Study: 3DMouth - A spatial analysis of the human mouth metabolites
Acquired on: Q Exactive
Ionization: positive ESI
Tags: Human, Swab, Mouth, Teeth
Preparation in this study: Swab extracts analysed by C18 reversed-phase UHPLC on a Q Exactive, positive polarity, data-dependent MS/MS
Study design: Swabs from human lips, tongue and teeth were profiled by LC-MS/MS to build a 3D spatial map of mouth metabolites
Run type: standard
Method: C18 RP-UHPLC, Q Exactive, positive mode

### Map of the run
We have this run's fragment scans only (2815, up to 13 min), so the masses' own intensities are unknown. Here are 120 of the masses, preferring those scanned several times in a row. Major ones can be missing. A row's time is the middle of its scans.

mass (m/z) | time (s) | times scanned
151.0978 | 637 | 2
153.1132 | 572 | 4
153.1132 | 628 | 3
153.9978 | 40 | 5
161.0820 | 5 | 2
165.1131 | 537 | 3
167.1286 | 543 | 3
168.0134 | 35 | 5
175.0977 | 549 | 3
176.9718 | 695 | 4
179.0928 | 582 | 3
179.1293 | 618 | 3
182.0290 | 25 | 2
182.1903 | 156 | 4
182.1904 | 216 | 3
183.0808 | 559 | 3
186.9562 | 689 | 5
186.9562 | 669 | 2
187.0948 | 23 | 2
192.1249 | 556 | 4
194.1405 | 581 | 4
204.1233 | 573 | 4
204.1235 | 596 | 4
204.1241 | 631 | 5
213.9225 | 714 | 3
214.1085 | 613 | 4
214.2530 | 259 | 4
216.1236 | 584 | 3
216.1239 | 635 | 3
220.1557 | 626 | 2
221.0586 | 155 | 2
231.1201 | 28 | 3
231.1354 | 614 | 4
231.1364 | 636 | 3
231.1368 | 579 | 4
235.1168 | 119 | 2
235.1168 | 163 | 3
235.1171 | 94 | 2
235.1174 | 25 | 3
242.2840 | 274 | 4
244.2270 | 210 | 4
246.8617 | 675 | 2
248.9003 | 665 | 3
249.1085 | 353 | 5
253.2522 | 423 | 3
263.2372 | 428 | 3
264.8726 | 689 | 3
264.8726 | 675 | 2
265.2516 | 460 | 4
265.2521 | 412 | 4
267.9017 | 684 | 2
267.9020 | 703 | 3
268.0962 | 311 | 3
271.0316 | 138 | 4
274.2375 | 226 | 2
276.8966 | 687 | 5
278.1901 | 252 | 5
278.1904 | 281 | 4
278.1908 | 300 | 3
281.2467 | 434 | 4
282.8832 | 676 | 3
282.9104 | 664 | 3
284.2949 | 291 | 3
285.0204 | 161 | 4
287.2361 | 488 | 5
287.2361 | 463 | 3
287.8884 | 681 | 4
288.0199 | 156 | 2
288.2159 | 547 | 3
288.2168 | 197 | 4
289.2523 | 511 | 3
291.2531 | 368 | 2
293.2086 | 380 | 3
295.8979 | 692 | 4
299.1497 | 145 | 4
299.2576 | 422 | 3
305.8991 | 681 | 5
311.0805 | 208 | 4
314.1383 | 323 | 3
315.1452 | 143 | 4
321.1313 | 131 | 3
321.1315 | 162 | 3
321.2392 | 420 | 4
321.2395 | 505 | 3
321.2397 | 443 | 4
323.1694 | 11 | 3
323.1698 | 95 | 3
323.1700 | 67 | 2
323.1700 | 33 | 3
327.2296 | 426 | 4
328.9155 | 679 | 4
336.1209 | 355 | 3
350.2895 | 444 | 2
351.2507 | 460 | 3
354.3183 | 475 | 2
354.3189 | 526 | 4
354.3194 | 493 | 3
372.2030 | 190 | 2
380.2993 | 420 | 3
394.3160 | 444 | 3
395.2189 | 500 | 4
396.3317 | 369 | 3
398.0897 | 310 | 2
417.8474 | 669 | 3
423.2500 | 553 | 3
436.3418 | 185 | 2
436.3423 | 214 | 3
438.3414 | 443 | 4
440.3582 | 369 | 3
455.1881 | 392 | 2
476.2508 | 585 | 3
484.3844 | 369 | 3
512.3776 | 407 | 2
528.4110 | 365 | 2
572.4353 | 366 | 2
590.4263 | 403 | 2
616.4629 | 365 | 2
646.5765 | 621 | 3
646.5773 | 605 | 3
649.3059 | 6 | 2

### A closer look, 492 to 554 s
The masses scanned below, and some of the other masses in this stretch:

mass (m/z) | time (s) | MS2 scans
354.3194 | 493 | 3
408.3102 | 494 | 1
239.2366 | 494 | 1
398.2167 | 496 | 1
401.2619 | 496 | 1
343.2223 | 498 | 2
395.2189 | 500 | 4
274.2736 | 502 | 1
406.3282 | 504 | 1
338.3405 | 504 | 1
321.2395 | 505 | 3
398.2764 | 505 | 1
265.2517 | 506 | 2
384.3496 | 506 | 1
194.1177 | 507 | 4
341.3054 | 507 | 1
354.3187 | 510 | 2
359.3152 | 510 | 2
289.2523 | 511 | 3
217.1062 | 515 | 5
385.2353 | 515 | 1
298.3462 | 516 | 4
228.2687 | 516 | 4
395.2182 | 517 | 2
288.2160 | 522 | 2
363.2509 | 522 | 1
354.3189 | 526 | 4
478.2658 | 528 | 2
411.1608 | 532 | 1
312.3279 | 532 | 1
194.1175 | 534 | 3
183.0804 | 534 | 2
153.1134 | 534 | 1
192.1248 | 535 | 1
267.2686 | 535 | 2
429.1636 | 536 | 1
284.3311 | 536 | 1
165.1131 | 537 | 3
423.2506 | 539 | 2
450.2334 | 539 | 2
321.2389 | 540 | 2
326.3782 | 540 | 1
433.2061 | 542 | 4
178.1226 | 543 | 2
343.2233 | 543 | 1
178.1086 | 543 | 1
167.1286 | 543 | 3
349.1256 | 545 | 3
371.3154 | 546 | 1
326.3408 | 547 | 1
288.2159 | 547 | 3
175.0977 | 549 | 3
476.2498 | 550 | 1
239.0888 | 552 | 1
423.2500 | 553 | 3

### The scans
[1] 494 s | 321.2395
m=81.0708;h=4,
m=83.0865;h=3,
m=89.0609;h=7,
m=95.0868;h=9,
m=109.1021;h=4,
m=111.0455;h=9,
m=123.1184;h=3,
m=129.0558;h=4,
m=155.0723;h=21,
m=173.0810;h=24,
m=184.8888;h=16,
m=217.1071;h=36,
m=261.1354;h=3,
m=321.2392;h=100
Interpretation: Ion formula probably C18H34NaO3+. A better scan would help confirm this.

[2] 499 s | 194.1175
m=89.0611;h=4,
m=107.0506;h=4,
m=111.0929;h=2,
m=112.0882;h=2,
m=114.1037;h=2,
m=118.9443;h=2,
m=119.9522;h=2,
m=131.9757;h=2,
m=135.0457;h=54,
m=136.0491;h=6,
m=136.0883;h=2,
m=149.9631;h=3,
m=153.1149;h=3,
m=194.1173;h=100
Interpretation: Composition C11H16NO2+; not identified further. Estimated probability 0.99.
Peaks: m/z 194.1173 precursor; m/z 135.0457 C8H7O2+ loss of C3H9N; m/z 107.0506 C7H7O+ loss of C4H9NO

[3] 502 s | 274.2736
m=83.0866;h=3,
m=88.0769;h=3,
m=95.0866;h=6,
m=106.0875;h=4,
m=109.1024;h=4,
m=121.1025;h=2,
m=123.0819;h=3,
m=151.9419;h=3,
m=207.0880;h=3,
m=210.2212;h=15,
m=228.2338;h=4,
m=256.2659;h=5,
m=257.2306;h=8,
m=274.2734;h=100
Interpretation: Precursor loses H2O to 256.2659, C2H6O to 228.2338. Low-mass fragments fit 106.0875 C4H12NO2+, 88.0769 C4H10NO+. Formula: undetermined. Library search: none.

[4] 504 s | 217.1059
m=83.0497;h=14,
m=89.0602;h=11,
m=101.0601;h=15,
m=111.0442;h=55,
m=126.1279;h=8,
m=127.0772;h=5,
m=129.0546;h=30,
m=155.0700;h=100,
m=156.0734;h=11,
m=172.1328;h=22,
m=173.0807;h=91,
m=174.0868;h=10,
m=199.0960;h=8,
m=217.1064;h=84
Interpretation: Composition C10H17O5+; not identified further. Estimated probability 0.99.
Peaks: m/z 217.1064 precursor; m/z 199.0960 C10H15O4+ loss of H2O; m/z 173.0807 C8H13O4+ loss of C2H4O; m/z 155.0700 C8H11O3+ loss of C2H6O2; m/z 129.0546 C6H9O3+ loss of C4H8O2; m/z 127.0772 C7H11O2+ loss of C3H6O3; m/z 111.0442 C6H7O2+ loss of C4H10O3; m/z 101.0601 C5H9O2+ loss of C5H8O3; m/z 89.0602 C4H9O2+ loss of C6H8O3; m/z 83.0497 C5H7O+ loss of C5H10O4

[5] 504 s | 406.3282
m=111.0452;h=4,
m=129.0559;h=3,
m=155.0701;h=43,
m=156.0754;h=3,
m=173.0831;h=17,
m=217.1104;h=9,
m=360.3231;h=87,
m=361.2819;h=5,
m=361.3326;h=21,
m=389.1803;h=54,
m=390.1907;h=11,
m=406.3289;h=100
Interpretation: Likely formula C23H45NO3 ([M+Na]+, ion C23H45NNaO3+). Another ion of the same compound would help confirm this. Estimated probability 0.78.
Peaks: m/z 406.3289 precursor; m/z 360.3231 C22H43NNaO+ loss of CH2O2; m/z 111.0452 C6H7O2+

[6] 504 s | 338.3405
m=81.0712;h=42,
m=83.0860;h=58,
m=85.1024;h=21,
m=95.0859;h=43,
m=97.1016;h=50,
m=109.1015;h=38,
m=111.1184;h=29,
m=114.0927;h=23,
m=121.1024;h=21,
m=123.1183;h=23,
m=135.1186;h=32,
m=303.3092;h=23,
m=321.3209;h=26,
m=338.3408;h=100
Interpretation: Composition C22H44NO+; not identified further. Estimated probability 1.00. Class: Fatty Acyls.
Peaks: m/z 338.3408 precursor; m/z 135.1186 C10H15+; m/z 123.1183 C9H15+; m/z 121.1024 C9H13+; m/z 114.0927 C6H12NO+; m/z 111.1184 C8H15+; m/z 109.1015 C8H13+; m/z 97.1016 C7H13+; m/z 95.0859 C7H11+; m/z 85.1024 C6H13+; m/z 83.0860 C6H11+; m/z 81.0712 C6H9+

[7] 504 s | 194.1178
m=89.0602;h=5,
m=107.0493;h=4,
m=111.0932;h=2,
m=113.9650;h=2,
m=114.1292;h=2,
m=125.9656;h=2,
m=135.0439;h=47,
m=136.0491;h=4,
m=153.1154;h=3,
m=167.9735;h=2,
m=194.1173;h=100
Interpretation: Composition C11H16NO2+; not identified further. Estimated probability 0.99.
Peaks: m/z 194.1173 precursor; m/z 135.0439 C8H7O2+ loss of C3H9N; m/z 107.0493 C7H7O+ loss of C4H9NO

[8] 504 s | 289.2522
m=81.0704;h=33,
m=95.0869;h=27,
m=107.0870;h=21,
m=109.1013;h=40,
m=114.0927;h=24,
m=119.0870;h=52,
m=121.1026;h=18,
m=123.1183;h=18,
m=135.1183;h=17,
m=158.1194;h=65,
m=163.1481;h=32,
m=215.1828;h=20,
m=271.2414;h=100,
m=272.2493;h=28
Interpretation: Likely formula C20H32O ([M+H]+, ion C20H33O+). Estimated probability 0.81.
Peaks: m/z 271.2414 C20H31+ loss of H2O; m/z 163.1481 C12H19+ loss of C8H14O; m/z 135.1183 C10H15+ loss of C10H18O; m/z 123.1183 C9H15+ loss of C11H18O; m/z 121.1026 C9H13+ loss of C11H20O; m/z 119.0870 C9H11+ loss of C11H22O; m/z 109.1013 C8H13+ loss of C12H20O; m/z 107.0870 C8H11+ loss of C12H22O; m/z 95.0869 C7H11+ loss of C13H22O; m/z 81.0704 C6H9+

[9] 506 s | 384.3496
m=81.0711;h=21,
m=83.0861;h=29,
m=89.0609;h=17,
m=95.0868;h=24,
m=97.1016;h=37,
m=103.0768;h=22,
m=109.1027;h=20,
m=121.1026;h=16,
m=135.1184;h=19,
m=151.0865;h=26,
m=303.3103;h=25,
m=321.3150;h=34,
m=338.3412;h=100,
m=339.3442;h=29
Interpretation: Likely formula C23H45NO3 ([M+H]+, ion C23H46NO3+). Estimated probability 0.83.
Ranked candidates for C23H45NO3 [M+H]+: 23-amino-23-oxotricosanoic acid, NC(=O)CCCCCCCCCCCCCCCCCCCCCC(=O)O: 16%; not listed: 84%
Peaks: m/z 338.3412 C22H44NO+ loss of CH2O2; m/z 321.3150 C22H41O+ loss of CH5NO2; m/z 135.1184 C10H15+; m/z 121.1026 C9H13+; m/z 109.1027 C8H13+; m/z 103.0768 C5H11O2+; m/z 97.1016 C7H13+; m/z 95.0868 C7H11+; m/z 83.0861 C6H11+; m/z 81.0711 C6H9+

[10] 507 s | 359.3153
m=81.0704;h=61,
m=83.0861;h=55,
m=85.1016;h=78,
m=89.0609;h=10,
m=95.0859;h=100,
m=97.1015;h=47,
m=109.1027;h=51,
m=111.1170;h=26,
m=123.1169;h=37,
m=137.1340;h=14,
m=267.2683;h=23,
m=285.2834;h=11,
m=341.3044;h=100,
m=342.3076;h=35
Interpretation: Level 3: C21H42O4 | [M+H]+ | MG 18:0 or isomer. The spectrum gives chain length, not branching or attachment site. Class: monoacylglycerol.
Peaks: m/z 341.3044 C21H41O3+ loss of H2O; m/z 267.2683 C18H35O+ loss of C3H8O3; m/z 137.1340 C10H17+; m/z 123.1169 C9H15+; m/z 111.1170 C8H15+; m/z 109.1027 C8H13+; m/z 97.1015 C7H13+; m/z 95.0859 C7H11+; m/z 85.1016 C6H13+; m/z 83.0861 C6H11+; m/z 81.0704 C6H9+

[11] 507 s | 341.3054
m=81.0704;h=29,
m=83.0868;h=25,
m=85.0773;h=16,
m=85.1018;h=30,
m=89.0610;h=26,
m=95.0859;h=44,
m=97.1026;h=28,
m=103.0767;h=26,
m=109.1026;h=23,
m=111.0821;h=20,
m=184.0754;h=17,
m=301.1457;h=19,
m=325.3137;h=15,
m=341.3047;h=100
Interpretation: Appears at about the same time as scan 10, and together they fit one molecule, C21H42O4, as [M+H]+ there and [M+H-H2O]+ here. From this scan alone: Low-mass fragments fit 109.1026 C8H13+, 97.1026 C7H13+, 89.0610 C4H9O2+, 85.1018 C6H13+, 85.0773 C4H9N2+, 83.0868 C6H11+, 81.0704 C6H9+. Formula: undetermined. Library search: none.

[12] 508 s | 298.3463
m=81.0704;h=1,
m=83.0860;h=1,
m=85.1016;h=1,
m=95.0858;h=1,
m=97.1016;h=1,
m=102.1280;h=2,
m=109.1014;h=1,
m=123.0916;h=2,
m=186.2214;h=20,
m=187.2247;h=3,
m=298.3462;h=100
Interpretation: Composition C20H44N+; not identified further. Estimated probability 0.97. Class: Organonitrogen compounds.
Peaks: m/z 298.3462 precursor; m/z 186.2214 C12H28N+ loss of C8H16; m/z 102.1280 C6H16N+ loss of C14H28; m/z 85.1016 C6H13+; m/z 83.0860 C6H11+

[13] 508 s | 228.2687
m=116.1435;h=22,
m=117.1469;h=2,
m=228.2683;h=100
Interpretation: Composition C15H34N+; not identified further. Estimated probability 0.98.
Peaks: m/z 228.2683 precursor; m/z 116.1435 C7H18N+ loss of C8H16

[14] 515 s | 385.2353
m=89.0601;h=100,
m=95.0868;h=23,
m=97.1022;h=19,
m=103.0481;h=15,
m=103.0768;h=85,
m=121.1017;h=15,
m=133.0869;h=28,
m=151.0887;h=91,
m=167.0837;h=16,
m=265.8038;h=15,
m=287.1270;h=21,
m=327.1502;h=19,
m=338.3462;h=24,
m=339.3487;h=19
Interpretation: Likely formula C22H34O4 ([M+Na]+, ion C22H34NaO4+). A better scan would help confirm this. Estimated probability 0.79.
Ranked candidates for C22H34O4 [M+Na]+: Diheptyl phthalate, CCCCCCCOC(=O)c1ccccc1C(=O)OCCCCCCC: 9%; diheptyl benzene-1,4-dicarboxylate, CCCCCCCOC(=O)c1ccc(C(=O)OCCCCCCC)cc1: 6%; Diisoheptyl phthalate, CC(C)CCCCOC(=O)c1ccccc1C(=O)OCCCCC(C)C: 4%; not listed: 81%
Peaks: m/z 287.1270 C15H20NaO4+ loss of C7H14; m/z 121.1017 C9H13+; m/z 103.0768 C5H11O2+; m/z 97.1022 C7H13+; m/z 95.0868 C7H11+

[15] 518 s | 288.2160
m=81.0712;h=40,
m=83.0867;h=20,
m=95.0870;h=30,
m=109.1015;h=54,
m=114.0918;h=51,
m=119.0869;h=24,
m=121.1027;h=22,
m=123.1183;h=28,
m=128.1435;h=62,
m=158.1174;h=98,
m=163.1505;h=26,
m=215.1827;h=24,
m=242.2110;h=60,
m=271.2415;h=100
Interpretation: Ion formula probably C15H30NO4+. Estimated probability 0.50.
Peaks: m/z 242.2110 C14H28NO2+ loss of CH2O2; m/z 163.1505 C12H19+; m/z 158.1174 C8H16NO2+ loss of C7H14O2; m/z 128.1435 C8H18N+ loss of C7H12O4; m/z 123.1183 C9H15+ loss of C6H15NO4; m/z 121.1027 C9H13+; m/z 119.0869 C9H11+; m/z 114.0918 C6H12NO+ loss of C9H18O3; m/z 109.1015 C8H13+ loss of C7H17NO4; m/z 95.0870 C7H11+ loss of C8H19NO4; m/z 83.0867 C6H11+; m/z 81.0712 C6H9+

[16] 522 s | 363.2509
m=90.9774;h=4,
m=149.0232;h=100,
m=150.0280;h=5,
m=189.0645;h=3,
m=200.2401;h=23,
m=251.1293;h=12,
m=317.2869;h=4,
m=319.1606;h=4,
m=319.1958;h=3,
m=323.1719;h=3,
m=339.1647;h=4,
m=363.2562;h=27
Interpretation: Tentatively Diheptyl phthalate, CCCCCCCOC(=O)c1ccccc1C(=O)OCCCCCCC or a related isomer (C22H34O4, [M+H]+). Estimated probability 0.53.
Ranked candidates for C22H34O4 [M+H]+: Diheptyl phthalate, CCCCCCCOC(=O)c1ccccc1C(=O)OCCCCCCC: 14%; Diisoheptyl phthalate, CC(C)CCCCOC(=O)c1ccccc1C(=O)OCCCCC(C)C: 5%; 2-O-nonyl 1-O-pentyl benzene-1,2-dicarboxylate, CCCCCCCCCOC(=O)c1ccccc1C(=O)OCCCCC: 4%; 2-tetradecoxycarbonylbenzoic acid, CCCCCCCCCCCCCCOC(=O)c1ccccc1C(=O)O: 3%; not listed: 74%
Peaks: m/z 363.2562 precursor; m/z 251.1293 C14H19O4+ loss of C8H16; m/z 149.0232 C8H5O3+

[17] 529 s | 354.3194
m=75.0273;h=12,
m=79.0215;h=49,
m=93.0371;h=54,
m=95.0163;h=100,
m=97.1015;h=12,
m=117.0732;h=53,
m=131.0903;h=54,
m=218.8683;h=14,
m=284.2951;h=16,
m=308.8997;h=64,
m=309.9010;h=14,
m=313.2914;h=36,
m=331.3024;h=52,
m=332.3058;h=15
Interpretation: Low-mass fragments fit 97.1015 C7H13+. Formula: undetermined. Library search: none.

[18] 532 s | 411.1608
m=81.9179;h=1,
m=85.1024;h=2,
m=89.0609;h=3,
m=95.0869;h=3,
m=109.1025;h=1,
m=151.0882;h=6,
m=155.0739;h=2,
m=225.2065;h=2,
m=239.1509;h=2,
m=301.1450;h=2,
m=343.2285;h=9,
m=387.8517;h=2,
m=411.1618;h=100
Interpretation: Composition C18H28NaO9+; not identified further. Another ion of the same compound would help confirm this.

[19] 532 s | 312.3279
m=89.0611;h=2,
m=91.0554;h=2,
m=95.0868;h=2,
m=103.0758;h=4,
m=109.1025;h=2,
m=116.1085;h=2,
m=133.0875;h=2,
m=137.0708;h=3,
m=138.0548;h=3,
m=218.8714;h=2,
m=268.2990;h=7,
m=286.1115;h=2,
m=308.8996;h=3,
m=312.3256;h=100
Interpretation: Likely formula C20H41NO ([M+H]+, ion C20H42NO+).

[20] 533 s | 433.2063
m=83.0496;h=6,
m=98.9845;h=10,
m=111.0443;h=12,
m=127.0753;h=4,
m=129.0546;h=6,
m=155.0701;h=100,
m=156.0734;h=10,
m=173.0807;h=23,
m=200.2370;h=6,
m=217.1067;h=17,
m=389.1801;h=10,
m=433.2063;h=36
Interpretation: Tentatively 1,4,7,14,17,20-hexaoxacyclohexacosane-8,13,21,26-tetrone, O=C1CCCCC(=O)OCCOCCOC(=O)CCCCC(=O)OCCOCCO1 (C20H32O10, [M+H]+). Estimated probability 0.67.
Ranked candidates for C20H32O10 [M+H]+: 1,4,7,14,17,20-hexaoxacyclohexacosane-8,13,21,26-tetrone, O=C1CCCCC(=O)OCCOCCOC(=O)CCCCC(=O)OCCOCCO1: 67%; not listed: 33%
Peaks: m/z 433.2063 precursor; m/z 389.1801 C18H29O9+ loss of C2H4O; m/z 217.1067 C10H17O5+; m/z 173.0807 C8H13O4+; m/z 155.0701 C8H11O3+; m/z 129.0546 C6H9O3+; m/z 111.0443 C6H7O2+; m/z 83.0496 C5H7O+

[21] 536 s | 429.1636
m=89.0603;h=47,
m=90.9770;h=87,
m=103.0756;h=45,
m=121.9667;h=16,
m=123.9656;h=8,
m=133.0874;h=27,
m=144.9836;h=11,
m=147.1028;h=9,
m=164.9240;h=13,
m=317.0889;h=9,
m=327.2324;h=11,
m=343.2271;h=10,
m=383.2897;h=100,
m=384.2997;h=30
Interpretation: Low-mass fragments fit 89.0603 C4H9O2+. Formula: undetermined. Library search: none.

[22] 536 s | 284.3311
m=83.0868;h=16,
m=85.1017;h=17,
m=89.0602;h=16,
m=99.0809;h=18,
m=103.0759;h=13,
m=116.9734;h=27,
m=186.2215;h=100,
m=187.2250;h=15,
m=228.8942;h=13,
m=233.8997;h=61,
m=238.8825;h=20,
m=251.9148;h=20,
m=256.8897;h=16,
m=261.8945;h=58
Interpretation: Low-mass fragments fit 85.1017 C6H13+, 83.0868 C6H11+. Formula: undetermined. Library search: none.

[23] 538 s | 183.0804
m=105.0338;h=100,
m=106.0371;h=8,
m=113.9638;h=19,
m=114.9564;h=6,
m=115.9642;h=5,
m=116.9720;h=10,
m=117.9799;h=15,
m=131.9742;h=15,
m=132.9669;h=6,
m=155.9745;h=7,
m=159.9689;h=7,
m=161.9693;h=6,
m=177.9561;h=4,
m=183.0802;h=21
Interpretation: [M+H]+ of C13H10O, probably Benzophenone, O=C(c1ccccc1)c1ccccc1. Estimated probability 0.76.
Ranked candidates for C13H10O [M+H]+: Benzophenone, O=C(c1ccccc1)c1ccccc1: 76%; not listed: 24%
Peaks: m/z 183.0802 precursor; m/z 105.0338 C7H5O+ benzoyl

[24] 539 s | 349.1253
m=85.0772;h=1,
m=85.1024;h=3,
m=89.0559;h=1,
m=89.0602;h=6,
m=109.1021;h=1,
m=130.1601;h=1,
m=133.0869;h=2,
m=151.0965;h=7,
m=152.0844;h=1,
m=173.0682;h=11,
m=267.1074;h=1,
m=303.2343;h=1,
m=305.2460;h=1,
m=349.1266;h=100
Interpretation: Low-mass fragments fit 130.1601 C8H20N+, 109.1021 C8H13+, 89.0602 C4H9O2+, 85.1024 C6H13+, 85.0772 C4H9N2+. Ranked ion formulas (unconfirmed): C14H17N6O5+, score 0.09. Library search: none.

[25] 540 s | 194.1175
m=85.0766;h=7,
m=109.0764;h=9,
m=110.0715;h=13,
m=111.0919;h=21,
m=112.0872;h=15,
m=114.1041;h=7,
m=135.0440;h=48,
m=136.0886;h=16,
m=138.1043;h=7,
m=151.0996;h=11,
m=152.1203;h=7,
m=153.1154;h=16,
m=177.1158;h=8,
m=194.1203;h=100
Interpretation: Ion formula probably C11H16NO2+. Estimated probability 0.64.
Peaks: m/z 194.1203 precursor; m/z 135.0440 C8H7O2+ loss of C3H9N

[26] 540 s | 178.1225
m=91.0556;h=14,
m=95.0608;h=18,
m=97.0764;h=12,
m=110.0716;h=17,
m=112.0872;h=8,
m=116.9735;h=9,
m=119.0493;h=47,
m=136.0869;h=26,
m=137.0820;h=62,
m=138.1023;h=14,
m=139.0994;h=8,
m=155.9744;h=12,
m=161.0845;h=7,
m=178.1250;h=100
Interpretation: Composition C11H16NO+; not identified further.

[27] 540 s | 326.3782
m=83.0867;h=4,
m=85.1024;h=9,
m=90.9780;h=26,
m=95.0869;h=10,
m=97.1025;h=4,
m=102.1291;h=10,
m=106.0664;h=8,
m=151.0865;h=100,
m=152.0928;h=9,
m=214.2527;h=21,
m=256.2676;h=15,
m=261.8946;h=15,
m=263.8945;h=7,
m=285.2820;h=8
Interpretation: Low-mass fragments fit 106.0664 C7H8N+, 102.1291 C6H16N+, 95.0869 C7H11+, 85.1024 C6H13+. Formula: undetermined. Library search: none.

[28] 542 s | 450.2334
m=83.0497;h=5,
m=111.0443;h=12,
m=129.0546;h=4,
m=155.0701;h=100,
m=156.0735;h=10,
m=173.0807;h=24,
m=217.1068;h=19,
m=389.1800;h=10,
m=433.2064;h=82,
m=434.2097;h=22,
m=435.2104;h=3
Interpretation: [M+NH4]+ of C20H32O10, probably 1,4,7,14,17,20-hexaoxacyclohexacosane-8,13,21,26-tetrone, O=C1CCCCC(=O)OCCOCCOC(=O)CCCCC(=O)OCCOCCO1. Estimated probability 0.74. Class: Carboxylic acids and derivatives.
Ranked candidates for C20H32O10 [M+NH4]+: 1,4,7,14,17,20-hexaoxacyclohexacosane-8,13,21,26-tetrone, O=C1CCCCC(=O)OCCOCCOC(=O)CCCCC(=O)OCCOCCO1: 74%; not listed: 26%
Peaks: m/z 433.2064 C20H33O10+ loss of NH3; m/z 389.1800 C18H29O9+ loss of C2H7NO; m/z 217.1068 C10H17O5+; m/z 173.0807 C8H13O4+; m/z 155.0701 C8H11O3+; m/z 111.0443 C6H7O2+; m/z 83.0497 C5H7O+

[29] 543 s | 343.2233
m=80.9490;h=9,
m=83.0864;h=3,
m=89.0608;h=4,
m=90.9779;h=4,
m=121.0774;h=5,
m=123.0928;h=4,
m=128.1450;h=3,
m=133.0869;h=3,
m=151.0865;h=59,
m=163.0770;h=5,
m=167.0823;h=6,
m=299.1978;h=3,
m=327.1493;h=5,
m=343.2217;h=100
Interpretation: Low-mass fragments fit 128.1450 C8H18N+, 123.0928 C7H11N2+, 89.0608 C4H9O2+, 83.0864 C6H11+. Ranked ion formulas (unconfirmed): C17H31N2O5+, score 0.22. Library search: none.

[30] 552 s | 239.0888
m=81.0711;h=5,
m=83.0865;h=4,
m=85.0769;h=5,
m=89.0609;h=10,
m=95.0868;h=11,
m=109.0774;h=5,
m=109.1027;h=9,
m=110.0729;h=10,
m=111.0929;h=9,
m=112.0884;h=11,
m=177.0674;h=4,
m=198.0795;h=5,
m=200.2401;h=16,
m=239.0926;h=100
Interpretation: Low-mass fragments fit 109.1027 C8H13+, 95.0868 C7H11+, 89.0609 C4H9O2+, 85.0769 C4H9N2+, 83.0865 C6H11+, 81.0711 C6H9+. Formula: undetermined. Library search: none.

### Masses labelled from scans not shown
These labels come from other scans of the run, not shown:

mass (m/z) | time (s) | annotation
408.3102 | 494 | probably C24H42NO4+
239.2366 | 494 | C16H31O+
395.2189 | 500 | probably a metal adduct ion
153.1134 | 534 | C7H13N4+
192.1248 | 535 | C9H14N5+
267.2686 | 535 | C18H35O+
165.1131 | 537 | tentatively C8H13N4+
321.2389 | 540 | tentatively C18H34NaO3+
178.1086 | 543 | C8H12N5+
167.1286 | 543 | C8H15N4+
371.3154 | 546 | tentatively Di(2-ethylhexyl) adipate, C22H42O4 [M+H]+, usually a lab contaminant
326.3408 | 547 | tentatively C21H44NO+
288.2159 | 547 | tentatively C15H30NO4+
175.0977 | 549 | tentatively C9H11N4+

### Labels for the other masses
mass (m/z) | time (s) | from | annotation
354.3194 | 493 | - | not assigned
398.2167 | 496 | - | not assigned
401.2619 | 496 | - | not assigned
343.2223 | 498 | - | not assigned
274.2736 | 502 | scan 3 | not assigned
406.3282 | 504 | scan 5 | probably C23H45NO3 [M+Na]+
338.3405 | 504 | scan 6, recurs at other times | C22H44NO+ (perhaps background, or a peak's tail)
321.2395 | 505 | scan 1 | tentatively C18H34NaO3+
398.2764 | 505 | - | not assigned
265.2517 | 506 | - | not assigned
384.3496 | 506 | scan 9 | probably C23H45NO3 [M+H]+
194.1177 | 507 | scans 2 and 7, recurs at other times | C11H16NO2+ (perhaps background, or a peak's tail)
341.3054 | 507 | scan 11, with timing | probably [M+H-H2O]+ of the molecule that gives 359.3152 (tentatively MG 18:0 or an isomer)
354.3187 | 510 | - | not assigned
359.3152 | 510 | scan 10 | tentatively MG 18:0 or an isomer, C21H42O4 [M+H]+
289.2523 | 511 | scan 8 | probably C20H32O [M+H]+
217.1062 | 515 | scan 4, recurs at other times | C10H17O5+ (perhaps background, or a peak's tail)
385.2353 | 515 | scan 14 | probably C22H34O4 [M+Na]+
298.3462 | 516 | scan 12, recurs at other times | C20H44N+ (perhaps background, or a peak's tail)
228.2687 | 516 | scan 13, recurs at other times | C15H34N+ (perhaps background, or a peak's tail)
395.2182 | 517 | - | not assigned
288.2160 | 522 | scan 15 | tentatively C15H30NO4+
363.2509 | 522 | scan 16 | tentatively Diheptyl phthalate or an isomer, C22H34O4 [M+H]+, usually a lab contaminant
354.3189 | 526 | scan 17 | not assigned
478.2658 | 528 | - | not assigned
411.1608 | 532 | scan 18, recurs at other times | probably C18H28NaO9+ (perhaps background, or a peak's tail)
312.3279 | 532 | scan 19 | probably C20H41NO [M+H]+
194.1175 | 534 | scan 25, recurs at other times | tentatively C11H16NO2+ (perhaps background, or a peak's tail)
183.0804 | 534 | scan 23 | likely Benzophenone, C13H10O [M+H]+, usually a lab contaminant
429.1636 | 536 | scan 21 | not assigned
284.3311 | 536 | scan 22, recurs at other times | not assigned (perhaps background, or a peak's tail)
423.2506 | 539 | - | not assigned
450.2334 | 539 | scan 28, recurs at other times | likely 1,4,7,14,17,20-hexaoxacyclohexacosane-8,13,21,26-tetrone, C20H32O10 [M+NH4]+, usually a lab contaminant (perhaps background, or a peak's tail)
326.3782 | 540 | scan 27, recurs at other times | not assigned (perhaps background, or a peak's tail)
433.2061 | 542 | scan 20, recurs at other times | tentatively 1,4,7,14,17,20-hexaoxacyclohexacosane-8,13,21,26-tetrone, C20H32O10 [M+H]+, usually a lab contaminant (perhaps background, or a peak's tail)
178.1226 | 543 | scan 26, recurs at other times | probably C11H16NO+ (perhaps background, or a peak's tail)
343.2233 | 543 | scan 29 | not assigned
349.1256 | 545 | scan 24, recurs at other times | not assigned (perhaps background, or a peak's tail)
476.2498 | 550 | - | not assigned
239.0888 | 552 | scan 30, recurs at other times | not assigned (perhaps background, or a peak's tail)
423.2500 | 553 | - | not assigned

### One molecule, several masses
- At 510 s, 2 masses probably come from one molecule, tentatively MG 18:0 or an isomer (C21H42O4): 359.3152 [M+H]+ and 341.3054 [M+H-H2O]+.